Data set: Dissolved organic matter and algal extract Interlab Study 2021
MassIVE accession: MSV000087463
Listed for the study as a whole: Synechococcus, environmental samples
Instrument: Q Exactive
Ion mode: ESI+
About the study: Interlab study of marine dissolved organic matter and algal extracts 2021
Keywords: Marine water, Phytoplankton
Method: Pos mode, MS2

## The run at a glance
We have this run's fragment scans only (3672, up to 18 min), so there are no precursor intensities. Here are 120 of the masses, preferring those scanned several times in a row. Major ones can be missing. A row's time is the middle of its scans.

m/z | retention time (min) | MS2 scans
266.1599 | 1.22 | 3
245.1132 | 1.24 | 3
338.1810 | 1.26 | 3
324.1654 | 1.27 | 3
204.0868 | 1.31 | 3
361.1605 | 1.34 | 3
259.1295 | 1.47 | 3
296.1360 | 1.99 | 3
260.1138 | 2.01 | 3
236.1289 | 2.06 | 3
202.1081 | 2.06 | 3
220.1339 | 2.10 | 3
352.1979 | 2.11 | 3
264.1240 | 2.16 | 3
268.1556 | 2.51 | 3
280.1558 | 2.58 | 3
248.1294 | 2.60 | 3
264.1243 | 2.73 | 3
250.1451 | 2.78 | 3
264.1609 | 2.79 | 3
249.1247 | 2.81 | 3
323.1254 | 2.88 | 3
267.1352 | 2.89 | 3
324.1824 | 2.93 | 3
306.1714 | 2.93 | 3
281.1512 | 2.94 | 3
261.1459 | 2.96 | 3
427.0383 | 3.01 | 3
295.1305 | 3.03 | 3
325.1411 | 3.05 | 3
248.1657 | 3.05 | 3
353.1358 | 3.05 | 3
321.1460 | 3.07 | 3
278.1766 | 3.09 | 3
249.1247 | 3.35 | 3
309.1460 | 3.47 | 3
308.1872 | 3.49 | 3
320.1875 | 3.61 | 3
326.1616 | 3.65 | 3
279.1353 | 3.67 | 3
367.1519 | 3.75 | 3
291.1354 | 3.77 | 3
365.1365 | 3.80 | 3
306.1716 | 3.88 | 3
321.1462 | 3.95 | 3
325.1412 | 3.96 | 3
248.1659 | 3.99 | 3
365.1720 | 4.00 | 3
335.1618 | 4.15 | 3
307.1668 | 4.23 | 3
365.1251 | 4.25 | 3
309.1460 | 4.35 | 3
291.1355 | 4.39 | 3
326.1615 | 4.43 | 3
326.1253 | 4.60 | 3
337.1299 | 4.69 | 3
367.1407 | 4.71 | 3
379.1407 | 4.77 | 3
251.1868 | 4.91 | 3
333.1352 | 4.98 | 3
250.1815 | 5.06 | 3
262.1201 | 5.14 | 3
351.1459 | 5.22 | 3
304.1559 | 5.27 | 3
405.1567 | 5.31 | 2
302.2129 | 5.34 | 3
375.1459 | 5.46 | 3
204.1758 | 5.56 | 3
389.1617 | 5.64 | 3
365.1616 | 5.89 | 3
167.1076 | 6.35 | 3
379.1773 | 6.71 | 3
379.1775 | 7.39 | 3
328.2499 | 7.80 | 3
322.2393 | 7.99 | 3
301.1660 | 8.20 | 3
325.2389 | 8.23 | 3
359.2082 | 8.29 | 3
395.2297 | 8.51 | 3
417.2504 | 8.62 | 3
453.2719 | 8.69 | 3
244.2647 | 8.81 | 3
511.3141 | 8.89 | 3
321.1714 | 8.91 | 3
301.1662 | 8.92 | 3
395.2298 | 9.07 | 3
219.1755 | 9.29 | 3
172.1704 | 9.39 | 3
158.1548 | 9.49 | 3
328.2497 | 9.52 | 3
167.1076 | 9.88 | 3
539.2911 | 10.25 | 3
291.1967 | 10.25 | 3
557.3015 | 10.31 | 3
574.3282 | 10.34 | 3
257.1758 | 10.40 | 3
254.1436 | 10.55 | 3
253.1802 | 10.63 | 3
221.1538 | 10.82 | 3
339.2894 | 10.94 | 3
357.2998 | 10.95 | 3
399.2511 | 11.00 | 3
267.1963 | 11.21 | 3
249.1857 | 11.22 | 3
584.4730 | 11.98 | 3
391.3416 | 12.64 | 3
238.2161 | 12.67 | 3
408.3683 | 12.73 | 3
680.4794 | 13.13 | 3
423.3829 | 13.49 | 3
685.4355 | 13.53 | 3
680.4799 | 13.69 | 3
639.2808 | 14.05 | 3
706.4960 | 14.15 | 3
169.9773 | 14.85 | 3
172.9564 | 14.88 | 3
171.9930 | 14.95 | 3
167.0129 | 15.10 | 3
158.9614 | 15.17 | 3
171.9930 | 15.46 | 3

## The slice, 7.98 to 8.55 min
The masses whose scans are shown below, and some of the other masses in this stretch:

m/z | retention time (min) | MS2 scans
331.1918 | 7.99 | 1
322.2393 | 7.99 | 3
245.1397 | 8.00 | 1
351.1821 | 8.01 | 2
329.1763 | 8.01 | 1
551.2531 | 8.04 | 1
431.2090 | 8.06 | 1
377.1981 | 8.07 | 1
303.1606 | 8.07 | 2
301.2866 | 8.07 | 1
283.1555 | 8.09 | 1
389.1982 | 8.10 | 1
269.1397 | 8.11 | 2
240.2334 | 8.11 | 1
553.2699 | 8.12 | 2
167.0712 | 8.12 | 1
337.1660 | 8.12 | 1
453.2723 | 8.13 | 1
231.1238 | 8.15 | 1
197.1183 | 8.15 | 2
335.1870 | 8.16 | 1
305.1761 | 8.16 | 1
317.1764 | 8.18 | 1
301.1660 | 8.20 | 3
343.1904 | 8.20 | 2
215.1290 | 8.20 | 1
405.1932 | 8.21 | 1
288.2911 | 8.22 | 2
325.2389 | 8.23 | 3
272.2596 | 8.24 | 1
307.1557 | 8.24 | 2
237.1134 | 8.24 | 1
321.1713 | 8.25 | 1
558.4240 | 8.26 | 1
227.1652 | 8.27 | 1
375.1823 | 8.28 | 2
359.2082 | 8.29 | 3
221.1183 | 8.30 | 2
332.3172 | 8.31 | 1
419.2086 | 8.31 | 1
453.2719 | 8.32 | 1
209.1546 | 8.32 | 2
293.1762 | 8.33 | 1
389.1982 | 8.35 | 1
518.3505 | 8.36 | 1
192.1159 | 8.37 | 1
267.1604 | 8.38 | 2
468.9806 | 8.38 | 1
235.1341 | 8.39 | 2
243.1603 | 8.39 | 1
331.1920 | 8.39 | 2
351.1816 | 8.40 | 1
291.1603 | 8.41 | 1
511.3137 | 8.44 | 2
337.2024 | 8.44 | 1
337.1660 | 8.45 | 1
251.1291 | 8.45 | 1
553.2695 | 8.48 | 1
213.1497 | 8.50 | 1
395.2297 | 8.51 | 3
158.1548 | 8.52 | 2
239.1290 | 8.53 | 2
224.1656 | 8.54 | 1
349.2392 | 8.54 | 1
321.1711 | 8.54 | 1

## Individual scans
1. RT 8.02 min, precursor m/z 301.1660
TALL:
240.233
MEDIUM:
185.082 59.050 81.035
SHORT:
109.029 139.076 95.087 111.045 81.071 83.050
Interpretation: Tentative composition C15H25O6+. Much of the strong signal is not assigned to this ion.

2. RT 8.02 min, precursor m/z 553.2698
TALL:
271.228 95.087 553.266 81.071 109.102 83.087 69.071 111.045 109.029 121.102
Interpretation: Small ions: 111.045 C6H7O2+, 109.102 C8H13+, 109.029 C6H5O2+, 95.087 C7H11+, 83.087 C6H11+, 81.071 C6H9+, 69.071 C5H9+. Tentative formulas, best first: C28H41O11+ 0.11. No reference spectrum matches.

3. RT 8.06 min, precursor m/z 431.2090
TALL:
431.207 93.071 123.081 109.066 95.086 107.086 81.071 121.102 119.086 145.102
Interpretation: The ion is C24H31O7+.
Assigned peaks:
81.071 C6H9+
93.071 C7H9+
95.086 C7H11+
107.086 C8H11+
109.066 C7H9O+
119.086 C9H11+
145.102 C11H13+
431.207 C24H31O7+ precursor

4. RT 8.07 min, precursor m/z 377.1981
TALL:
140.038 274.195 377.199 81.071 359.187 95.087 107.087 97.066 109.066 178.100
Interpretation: Likely formula C21H28O6 ([M+H]+, ion C21H29O6+).
Assigned peaks:
81.071 C6H9+
95.087 C7H11+
97.066 C6H9O+
107.087 C8H11+
109.066 C7H9O+
178.100 C11H14O2+•
274.195 C18H26O2+•
359.187 C21H27O5+ (loss of H2O)
377.199 C21H29O6+ precursor

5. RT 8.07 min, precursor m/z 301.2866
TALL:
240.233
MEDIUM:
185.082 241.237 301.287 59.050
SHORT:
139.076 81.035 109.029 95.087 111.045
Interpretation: Likely formula C17H36N2O2 ([M+H]+, ion C17H37N2O2+).
Candidates for C17H36N2O2 [M+H]+, with the chance of each:
lauramidopropyl dimethylamine oxide, CCCCCCCCCCCC(=O)NCCC[N+](C)(C)[O-] 26%
not listed 74%
Assigned peaks:
59.050 C3H7O+
240.233 C15H30NO+ (loss of C2H7NO)
301.287 C17H37N2O2+ precursor

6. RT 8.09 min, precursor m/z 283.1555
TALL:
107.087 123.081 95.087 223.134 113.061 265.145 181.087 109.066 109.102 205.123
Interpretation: The ion is C15H23O5+.
Assigned peaks:
95.087 C7H11+
107.087 C8H11+
109.066 C7H9O+
109.102 C8H13+
113.061 C6H9O2+
181.087 C10H13O3+
205.123 C13H17O2+ (loss of C2H6O3)
223.134 C13H19O3+ (loss of C2H4O2)
265.145 C15H21O4+ (loss of H2O)

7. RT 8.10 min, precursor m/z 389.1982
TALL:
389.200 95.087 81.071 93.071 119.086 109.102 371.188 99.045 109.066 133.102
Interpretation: Likely formula C22H28O6 ([M+H]+, ion C22H29O6+).
Assigned peaks:
81.071 C6H9+
93.071 C7H9+
95.087 C7H11+
99.045 C5H7O2+
109.066 C7H9O+
109.102 C8H13+
119.086 C9H11+
371.188 C22H27O5+ (loss of H2O)
389.200 C22H29O6+ precursor

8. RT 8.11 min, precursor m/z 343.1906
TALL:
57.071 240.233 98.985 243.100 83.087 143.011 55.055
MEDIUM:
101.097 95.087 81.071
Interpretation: Tentative composition C14H32O7P+.
Candidates for C14H31O7P [M+H]+, with the chance of each:
bis(2-butoxyethyl) 2-hydroxyethyl phosphate, CCCCOCCOP(=O)(OCCO)OCCOCCCC 27%
not listed 73%
Assigned peaks:
55.055 C4H7+
57.071 C4H9+
81.071 C6H9+
83.087 C6H11+
95.087 C7H11+
98.985 H4O4P+
101.097 C6H13O+
143.011 C2H8O5P+
243.100 C8H20O6P+

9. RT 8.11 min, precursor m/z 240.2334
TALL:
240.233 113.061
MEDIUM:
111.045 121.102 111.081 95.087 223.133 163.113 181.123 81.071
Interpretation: Tentative composition C15H30NO+. The call may need more than this one scan.

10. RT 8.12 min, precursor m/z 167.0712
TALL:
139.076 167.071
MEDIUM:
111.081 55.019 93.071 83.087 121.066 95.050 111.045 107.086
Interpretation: The ion is C9H11O3+.
Assigned peaks:
55.019 C3H3O+
83.087 C6H11+ (loss of C3O3)
93.071 C7H9+ (loss of C2H2O3)
95.050 C6H7O+ (loss of C3H4O2)
111.045 C6H7O2+ (loss of C3H4O)
111.081 C7H11O+ (loss of C2O2)
121.066 C8H9O+ (loss of CH2O2)
139.076 C8H11O2+ (loss of CO)
167.071 C9H11O3+ precursor

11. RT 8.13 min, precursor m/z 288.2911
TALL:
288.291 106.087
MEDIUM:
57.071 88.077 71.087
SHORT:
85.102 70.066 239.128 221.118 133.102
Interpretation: The ion is C17H38NO2+.
Assigned peaks:
57.071 C4H9+
70.066 C4H8N+
71.087 C5H11+
85.102 C6H13+
88.077 C4H10NO+
106.087 C4H12NO2+
288.291 C17H38NO2+ precursor

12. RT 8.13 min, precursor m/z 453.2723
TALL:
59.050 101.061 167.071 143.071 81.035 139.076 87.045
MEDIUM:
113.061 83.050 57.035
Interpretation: Likely formula C21H40O10 ([M+H]+, ion C21H41O10+).
Assigned peaks:
57.035 C3H5O+
59.050 C3H7O+
81.035 C5H5O+
83.050 C5H7O+
87.045 C4H7O2+
101.061 C5H9O2+
113.061 C6H9O2+
139.076 C8H11O2+
143.071 C7H11O3+
167.071 C9H11O3+

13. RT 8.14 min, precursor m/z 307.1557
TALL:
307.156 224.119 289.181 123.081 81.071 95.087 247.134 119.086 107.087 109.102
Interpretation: Likely formula C17H22O5 ([M+H]+, ion C17H23O5+).
Assigned peaks:
81.071 C6H9+
95.087 C7H11+
107.087 C8H11+
109.102 C8H13+
119.086 C9H11+
247.134 C15H19O3+ (loss of C2H4O2)
307.156 C17H23O5+ precursor

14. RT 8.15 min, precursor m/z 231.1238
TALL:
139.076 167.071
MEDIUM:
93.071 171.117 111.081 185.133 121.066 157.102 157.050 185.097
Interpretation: Likely formula C11H18O5 ([M+H]+, ion C11H19O5+).
Assigned peaks:
93.071 C7H9+
111.081 C7H11O+
121.066 C8H9O+
139.076 C8H11O2+ (loss of C3H8O3)
157.050 C7H9O4+ (loss of C4H10O)
167.071 C9H11O3+

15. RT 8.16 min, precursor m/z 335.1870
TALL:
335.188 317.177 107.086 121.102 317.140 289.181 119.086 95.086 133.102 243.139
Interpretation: The ion is C19H27O5+.
Assigned peaks:
95.086 C7H11+
107.086 C8H11+
119.086 C9H11+
243.139 C16H19O2+ (loss of C3H8O3)
289.181 C18H25O3+ (loss of CH2O2)
317.177 C19H25O4+ (loss of H2O)
335.188 C19H27O5+ precursor

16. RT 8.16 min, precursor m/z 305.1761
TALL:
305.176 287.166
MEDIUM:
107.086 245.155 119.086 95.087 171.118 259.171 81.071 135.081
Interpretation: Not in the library, but it fragments like parthenolide (C=C1C(=O)OC2C1CCC(C)=CCCC1(C)OC21) offset by +56.0262 = +C3H4O. Formula C18H24O4, [M+H]+. Treat the relationship as a lead only.
Assigned peaks:
81.071 C6H9+
95.087 C7H11+
107.086 C8H11+
119.086 C9H11+
171.118 C13H15+
245.155 C16H21O2+ (loss of C2H4O2)
259.171 C17H23O2+ (loss of CH2O2)
287.166 C18H23O3+ (loss of H2O)
305.176 C18H25O4+ precursor

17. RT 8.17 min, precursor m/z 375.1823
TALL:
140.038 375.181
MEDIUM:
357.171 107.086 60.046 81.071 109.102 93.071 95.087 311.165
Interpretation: Likely formula C21H26O6 ([M+H]+, ion C21H27O6+).
Assigned peaks:
81.071 C6H9+
93.071 C7H9+
95.087 C7H11+
107.086 C8H11+
109.102 C8H13+
311.165 C20H23O3+ (loss of CH2O2 + H2O)
357.171 C21H25O5+ (loss of H2O)
375.181 C21H27O6+ precursor

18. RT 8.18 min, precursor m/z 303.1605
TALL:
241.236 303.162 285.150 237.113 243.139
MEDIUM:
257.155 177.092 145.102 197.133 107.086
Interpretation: The ion is C18H23O4+.
Assigned peaks:
107.086 C8H11+
145.102 C11H13+
177.092 C11H13O2+
197.133 C15H17+
237.113 C13H17O4+ (loss of C5H6)
243.139 C16H19O2+ (loss of C2H4O2)
257.155 C17H21O2+ (loss of CH2O2)
285.150 C18H21O3+ (loss of H2O)
303.162 C18H23O4+ precursor

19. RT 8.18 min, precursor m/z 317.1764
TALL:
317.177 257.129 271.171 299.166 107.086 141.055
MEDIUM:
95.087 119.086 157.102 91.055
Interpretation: The ion is C19H25O4+.
Assigned peaks:
91.055 C7H7+
95.087 C7H11+
107.086 C8H11+
119.086 C9H11+
141.055 C7H9O3+
157.102 C12H13+
271.171 C18H23O2+ (loss of CH2O2)
299.166 C19H23O3+ (loss of H2O)
317.177 C19H25O4+ precursor

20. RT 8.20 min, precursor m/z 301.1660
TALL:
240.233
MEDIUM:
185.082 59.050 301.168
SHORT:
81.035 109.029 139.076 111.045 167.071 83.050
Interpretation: Tentative composition C15H25O6+. Much of the strong signal is not assigned to this ion.

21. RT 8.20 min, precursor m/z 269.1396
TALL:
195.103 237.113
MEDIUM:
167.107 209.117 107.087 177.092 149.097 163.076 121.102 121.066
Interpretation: Likely formula C14H20O5 ([M+H]+, ion C14H21O5+).
Assigned peaks:
107.087 C8H11+
121.066 C8H9O+
149.097 C10H13O+
163.076 C10H11O2+
167.107 C10H15O2+
177.092 C11H13O2+ (loss of C3H8O3)
195.103 C11H15O3+ (loss of C3H6O2)
209.117 C12H17O3+ (loss of C2H4O2)
237.113 C13H17O4+ (loss of CH4O)

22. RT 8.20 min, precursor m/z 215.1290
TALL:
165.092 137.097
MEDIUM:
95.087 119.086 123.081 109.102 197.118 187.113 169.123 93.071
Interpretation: Likely formula C11H18O4 ([M+H]+, ion C11H19O4+).
Assigned peaks:
93.071 C7H9+
95.087 C7H11+
109.102 C8H13+
119.086 C9H11+
137.097 C9H13O+ (loss of C2H6O3)
165.092 C10H13O2+
169.123 C10H17O2+ (loss of CH2O2)
197.118 C11H17O3+ (loss of H2O)

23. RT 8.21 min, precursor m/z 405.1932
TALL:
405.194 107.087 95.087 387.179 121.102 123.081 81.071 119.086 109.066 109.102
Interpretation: Likely formula C22H28O7 ([M+H]+, ion C22H29O7+).
Assigned peaks:
81.071 C6H9+
95.087 C7H11+
107.087 C8H11+
109.066 C7H9O+
109.102 C8H13+
119.086 C9H11+
405.194 C22H29O7+ precursor

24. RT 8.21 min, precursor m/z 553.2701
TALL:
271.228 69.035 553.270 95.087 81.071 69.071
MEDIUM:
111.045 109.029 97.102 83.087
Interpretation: Small ions: 111.045 C6H7O2+, 109.029 C6H5O2+, 97.102 C7H13+, 95.087 C7H11+, 83.087 C6H11+, 81.071 C6H9+, 69.071 C5H9+, 69.035 C4H5O+. Tentative formulas, best first: C28H41O11+ 0.10. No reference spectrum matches.

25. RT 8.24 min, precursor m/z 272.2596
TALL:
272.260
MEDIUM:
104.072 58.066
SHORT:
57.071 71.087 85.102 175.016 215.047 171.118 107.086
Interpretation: Likely 2-(Dodecyldimethylammonio)acetate, CCCCCCCCCCCC[N+](C)(C)CC(=O)[O-] or a close isomer (C16H33NO2, [M+H]+). Likely class: Carboxylic acids and derivatives.
Assigned peaks:
57.071 C4H9+
58.066 C3H8N+
71.087 C5H11+
85.102 C6H13+
104.072 C4H10NO2+
272.260 C16H34NO2+ precursor

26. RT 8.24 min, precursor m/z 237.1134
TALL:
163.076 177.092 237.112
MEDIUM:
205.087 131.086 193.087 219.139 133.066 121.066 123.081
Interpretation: The ion is C13H17O4+.
Assigned peaks:
121.066 C8H9O+
131.086 C10H11+
133.066 C9H9O+
163.076 C10H11O2+ (loss of C3H6O2)
177.092 C11H13O2+ (loss of C2H4O2)
193.087 C11H13O3+ (loss of C2H4O)
205.087 C12H13O3+ (loss of CH4O)
237.112 C13H17O4+ precursor

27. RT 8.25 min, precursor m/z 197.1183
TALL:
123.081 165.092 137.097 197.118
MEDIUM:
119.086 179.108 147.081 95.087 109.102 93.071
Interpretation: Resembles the [M+H]+ spectrum of Methyl jasmonate (CCC=CCC1C(=O)CCC1CC(=O)OC, m/z 225.1485); the precursor differs by -C2H4. Likely C11H16O3, observed as [M+H]+. The scaffold is a hypothesis.
Assigned peaks:
93.071 C7H9+
95.087 C7H11+
109.102 C8H13+ (loss of C3H4O3)
119.086 C9H11+ (loss of C2H6O3)
137.097 C9H13O+ (loss of C2H4O2)
147.081 C10H11O+
165.092 C10H13O2+ (loss of CH4O)
179.108 C11H15O2+ (loss of H2O)
197.118 C11H17O3+ precursor

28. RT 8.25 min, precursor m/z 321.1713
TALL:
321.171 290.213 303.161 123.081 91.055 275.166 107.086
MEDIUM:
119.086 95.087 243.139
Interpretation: Likely formula C18H24O5 ([M+H]+, ion C18H25O5+).
Assigned peaks:
91.055 C7H7+
95.087 C7H11+
107.086 C8H11+
119.086 C9H11+
243.139 C16H19O2+ (loss of C2H6O3)
275.166 C17H23O3+ (loss of CH2O2)
303.161 C18H23O4+ (loss of H2O)
321.171 C18H25O5+ precursor

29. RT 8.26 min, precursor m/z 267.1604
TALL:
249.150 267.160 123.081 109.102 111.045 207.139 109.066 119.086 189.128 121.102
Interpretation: The ion is C15H23O4+.
Assigned peaks:
109.066 C7H9O+
109.102 C8H13+
111.045 C6H7O2+
119.086 C9H11+
189.128 C13H17O+ (loss of C2H6O3)
207.139 C13H19O2+ (loss of C2H4O2)
249.150 C15H21O3+ (loss of H2O)
267.160 C15H23O4+ precursor

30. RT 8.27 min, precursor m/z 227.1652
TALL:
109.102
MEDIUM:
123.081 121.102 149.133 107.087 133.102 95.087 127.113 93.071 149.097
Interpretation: Likely formula C13H22O3 ([M+H]+, ion C13H23O3+).
Assigned peaks:
93.071 C7H9+
95.087 C7H11+
107.087 C8H11+
109.102 C8H13+
127.113 C8H15O+
149.097 C10H13O+
149.133 C11H17+ (loss of C2H6O3)

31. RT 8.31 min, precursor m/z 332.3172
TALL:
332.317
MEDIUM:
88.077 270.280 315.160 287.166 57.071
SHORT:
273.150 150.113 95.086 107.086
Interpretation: The ion is C19H42NO3+.
Assigned peaks:
57.071 C4H9+
95.086 C7H11+
107.086 C8H11+
150.113 C6H16NO3+
270.280 C17H36NO+ (loss of C2H6O2)
332.317 C19H42NO3+ precursor

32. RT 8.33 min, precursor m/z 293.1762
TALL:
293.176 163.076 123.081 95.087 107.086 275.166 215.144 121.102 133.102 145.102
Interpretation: The ion is C17H25O4+.
Assigned peaks:
95.087 C7H11+
107.086 C8H11+
145.102 C11H13+
163.076 C10H11O2+
215.144 C15H19O+ (loss of C2H6O3)
275.166 C17H23O3+ (loss of H2O)
293.176 C17H25O4+ precursor

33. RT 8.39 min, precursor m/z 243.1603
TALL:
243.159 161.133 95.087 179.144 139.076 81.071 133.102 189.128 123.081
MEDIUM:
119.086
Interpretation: Likely formula C13H22O4 ([M+H]+, ion C13H23O4+).
Assigned peaks:
81.071 C6H9+
95.087 C7H11+
119.086 C9H11+
139.076 C8H11O2+
161.133 C12H17+
179.144 C12H19O+ (loss of CH2O2 + H2O)
189.128 C13H17O+ (loss of 3 H2O)
243.159 C13H23O4+ precursor

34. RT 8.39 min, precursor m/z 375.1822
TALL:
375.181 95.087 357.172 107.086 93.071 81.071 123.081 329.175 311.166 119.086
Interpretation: The ion is C21H27O6+.
Assigned peaks:
81.071 C6H9+
93.071 C7H9+
95.087 C7H11+
107.086 C8H11+
119.086 C9H11+
311.166 C20H23O3+ (loss of CH2O2 + H2O)
329.175 C20H25O4+ (loss of CH2O2)
357.172 C21H25O5+ (loss of H2O)
375.181 C21H27O6+ precursor

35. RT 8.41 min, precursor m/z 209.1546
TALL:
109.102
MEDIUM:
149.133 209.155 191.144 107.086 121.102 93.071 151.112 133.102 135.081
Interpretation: The ion is C13H21O2+.
Assigned peaks:
93.071 C7H9+
107.086 C8H11+
109.102 C8H13+
149.133 C11H17+ (loss of C2H4O2)
151.112 C10H15O+ (loss of C3H6O)
191.144 C13H19O+ (loss of H2O)
209.155 C13H21O2+ precursor

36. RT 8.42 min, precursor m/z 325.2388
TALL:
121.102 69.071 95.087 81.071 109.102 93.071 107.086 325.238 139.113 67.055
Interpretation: Level 3: related to the [M+H]+ ion of Sterebin A, CC(=O)C=CC1C(C)(O)C(O)C(O)C2C(C)(C)CCCC21C, with +CH2 (+14.0157 Da). That gives C19H32O4 ([M+H]+). Most simply one more CH2 (methylated form or homolog), position undetermined. The link is tentative.
Assigned peaks:
67.055 C5H7+
69.071 C5H9+
81.071 C6H9+
93.071 C7H9+
95.087 C7H11+
107.086 C8H11+
109.102 C8H13+
139.113 C9H15O+
325.238 C19H33O4+ precursor

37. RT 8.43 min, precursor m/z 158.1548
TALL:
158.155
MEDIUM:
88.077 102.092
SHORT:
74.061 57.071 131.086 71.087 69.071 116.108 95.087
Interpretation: The ion is C9H20NO+.
Assigned peaks:
57.071 C4H9+
69.071 C5H9+ (loss of C4H11NO)
71.087 C5H11+ (loss of C4H9NO)
74.061 C3H8NO+ (loss of C6H12)
88.077 C4H10NO+ (loss of C5H10)
95.087 C7H11+
102.092 C5H12NO+ (loss of C4H8)
116.108 C6H14NO+ (loss of C3H6)
158.155 C9H20NO+ precursor

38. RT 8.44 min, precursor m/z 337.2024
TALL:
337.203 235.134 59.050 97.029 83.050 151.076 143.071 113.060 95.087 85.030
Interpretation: The ion is C19H29O5+.
Assigned peaks:
59.050 C3H7O+
83.050 C5H7O+
85.030 C4H5O2+
95.087 C7H11+
97.029 C5H5O2+
113.060 C6H9O2+
143.071 C7H11O3+
151.076 C9H11O2+
235.134 C14H19O3+
337.203 C19H29O5+ precursor

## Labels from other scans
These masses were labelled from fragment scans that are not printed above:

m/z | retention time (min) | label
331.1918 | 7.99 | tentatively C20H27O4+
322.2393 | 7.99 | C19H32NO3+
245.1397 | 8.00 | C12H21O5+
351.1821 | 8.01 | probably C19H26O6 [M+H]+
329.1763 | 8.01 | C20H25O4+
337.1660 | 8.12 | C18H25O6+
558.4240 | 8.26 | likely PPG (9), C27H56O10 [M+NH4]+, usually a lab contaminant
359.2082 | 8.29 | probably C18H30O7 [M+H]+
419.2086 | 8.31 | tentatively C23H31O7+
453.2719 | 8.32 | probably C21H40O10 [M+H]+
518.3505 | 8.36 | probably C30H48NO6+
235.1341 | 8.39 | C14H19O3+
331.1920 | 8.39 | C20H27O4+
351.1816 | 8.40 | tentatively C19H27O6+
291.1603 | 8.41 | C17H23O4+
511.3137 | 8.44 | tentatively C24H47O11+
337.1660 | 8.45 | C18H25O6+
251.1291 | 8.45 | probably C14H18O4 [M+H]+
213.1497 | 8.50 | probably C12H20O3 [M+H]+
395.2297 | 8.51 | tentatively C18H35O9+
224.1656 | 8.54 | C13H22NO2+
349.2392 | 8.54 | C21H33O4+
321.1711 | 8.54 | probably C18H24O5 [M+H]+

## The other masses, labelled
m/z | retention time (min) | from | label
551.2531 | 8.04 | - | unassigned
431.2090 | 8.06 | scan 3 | C24H31O7+
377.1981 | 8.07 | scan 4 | probably C21H28O6 [M+H]+
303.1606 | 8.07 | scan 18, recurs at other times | C18H23O4+ (perhaps background, or a peak's tail)
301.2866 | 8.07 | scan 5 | probably C17H36N2O2 [M+H]+
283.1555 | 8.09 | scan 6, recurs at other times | C15H23O5+ (perhaps background, or a peak's tail)
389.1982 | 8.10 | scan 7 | probably C22H28O6 [M+H]+
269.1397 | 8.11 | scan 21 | probably C14H20O5 [M+H]+
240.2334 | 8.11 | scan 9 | tentatively C15H30NO+
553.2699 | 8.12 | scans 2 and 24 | unassigned
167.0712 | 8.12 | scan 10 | C9H11O3+
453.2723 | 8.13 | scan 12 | probably C21H40O10 [M+H]+
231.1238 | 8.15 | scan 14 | probably C11H18O5 [M+H]+
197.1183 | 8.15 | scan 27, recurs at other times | probably C11H16O3 [M+H]+ (perhaps background, or a peak's tail)
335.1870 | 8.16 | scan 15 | C19H27O5+
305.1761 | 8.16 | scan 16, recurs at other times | probably C18H24O4 [M+H]+ (perhaps background, or a peak's tail)
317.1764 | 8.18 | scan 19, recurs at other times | C19H25O4+ (perhaps background, or a peak's tail)
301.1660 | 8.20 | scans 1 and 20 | tentatively C15H25O6+ (the spectrum may be mixed)
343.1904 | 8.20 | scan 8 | tentatively C14H32O7P+
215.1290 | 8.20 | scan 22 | probably C11H18O4 [M+H]+
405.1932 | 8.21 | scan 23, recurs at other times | probably C22H28O7 [M+H]+ (perhaps background, or a peak's tail)
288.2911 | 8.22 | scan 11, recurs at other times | C17H38NO2+ (perhaps background, or a peak's tail)
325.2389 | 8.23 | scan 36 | probably C19H32O4 [M+H]+
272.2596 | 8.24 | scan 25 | likely 2-(Dodecyldimethylammonio)acetate or an isomer, C16H33NO2 [M+H]+, usually a lab contaminant
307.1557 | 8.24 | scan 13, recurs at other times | probably C17H22O5 [M+H]+ (perhaps background, or a peak's tail)
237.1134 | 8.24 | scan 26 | C13H17O4+
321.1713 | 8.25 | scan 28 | probably C18H24O5 [M+H]+
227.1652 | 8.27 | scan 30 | probably C13H22O3 [M+H]+
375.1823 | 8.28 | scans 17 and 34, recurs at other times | probably C21H26O6 [M+H]+ (perhaps background, or a peak's tail)
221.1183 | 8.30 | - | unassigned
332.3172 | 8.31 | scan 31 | C19H42NO3+
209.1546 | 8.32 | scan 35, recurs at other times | C13H21O2+ (perhaps background, or a peak's tail)
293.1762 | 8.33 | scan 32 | C17H25O4+
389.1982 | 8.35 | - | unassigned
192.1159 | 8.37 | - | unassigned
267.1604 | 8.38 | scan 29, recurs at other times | C15H23O4+ (perhaps background, or a peak's tail)
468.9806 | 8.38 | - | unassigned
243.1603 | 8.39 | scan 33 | probably C13H22O4 [M+H]+
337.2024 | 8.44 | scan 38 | C19H29O5+
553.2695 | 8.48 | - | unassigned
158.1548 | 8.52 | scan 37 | C9H20NO+
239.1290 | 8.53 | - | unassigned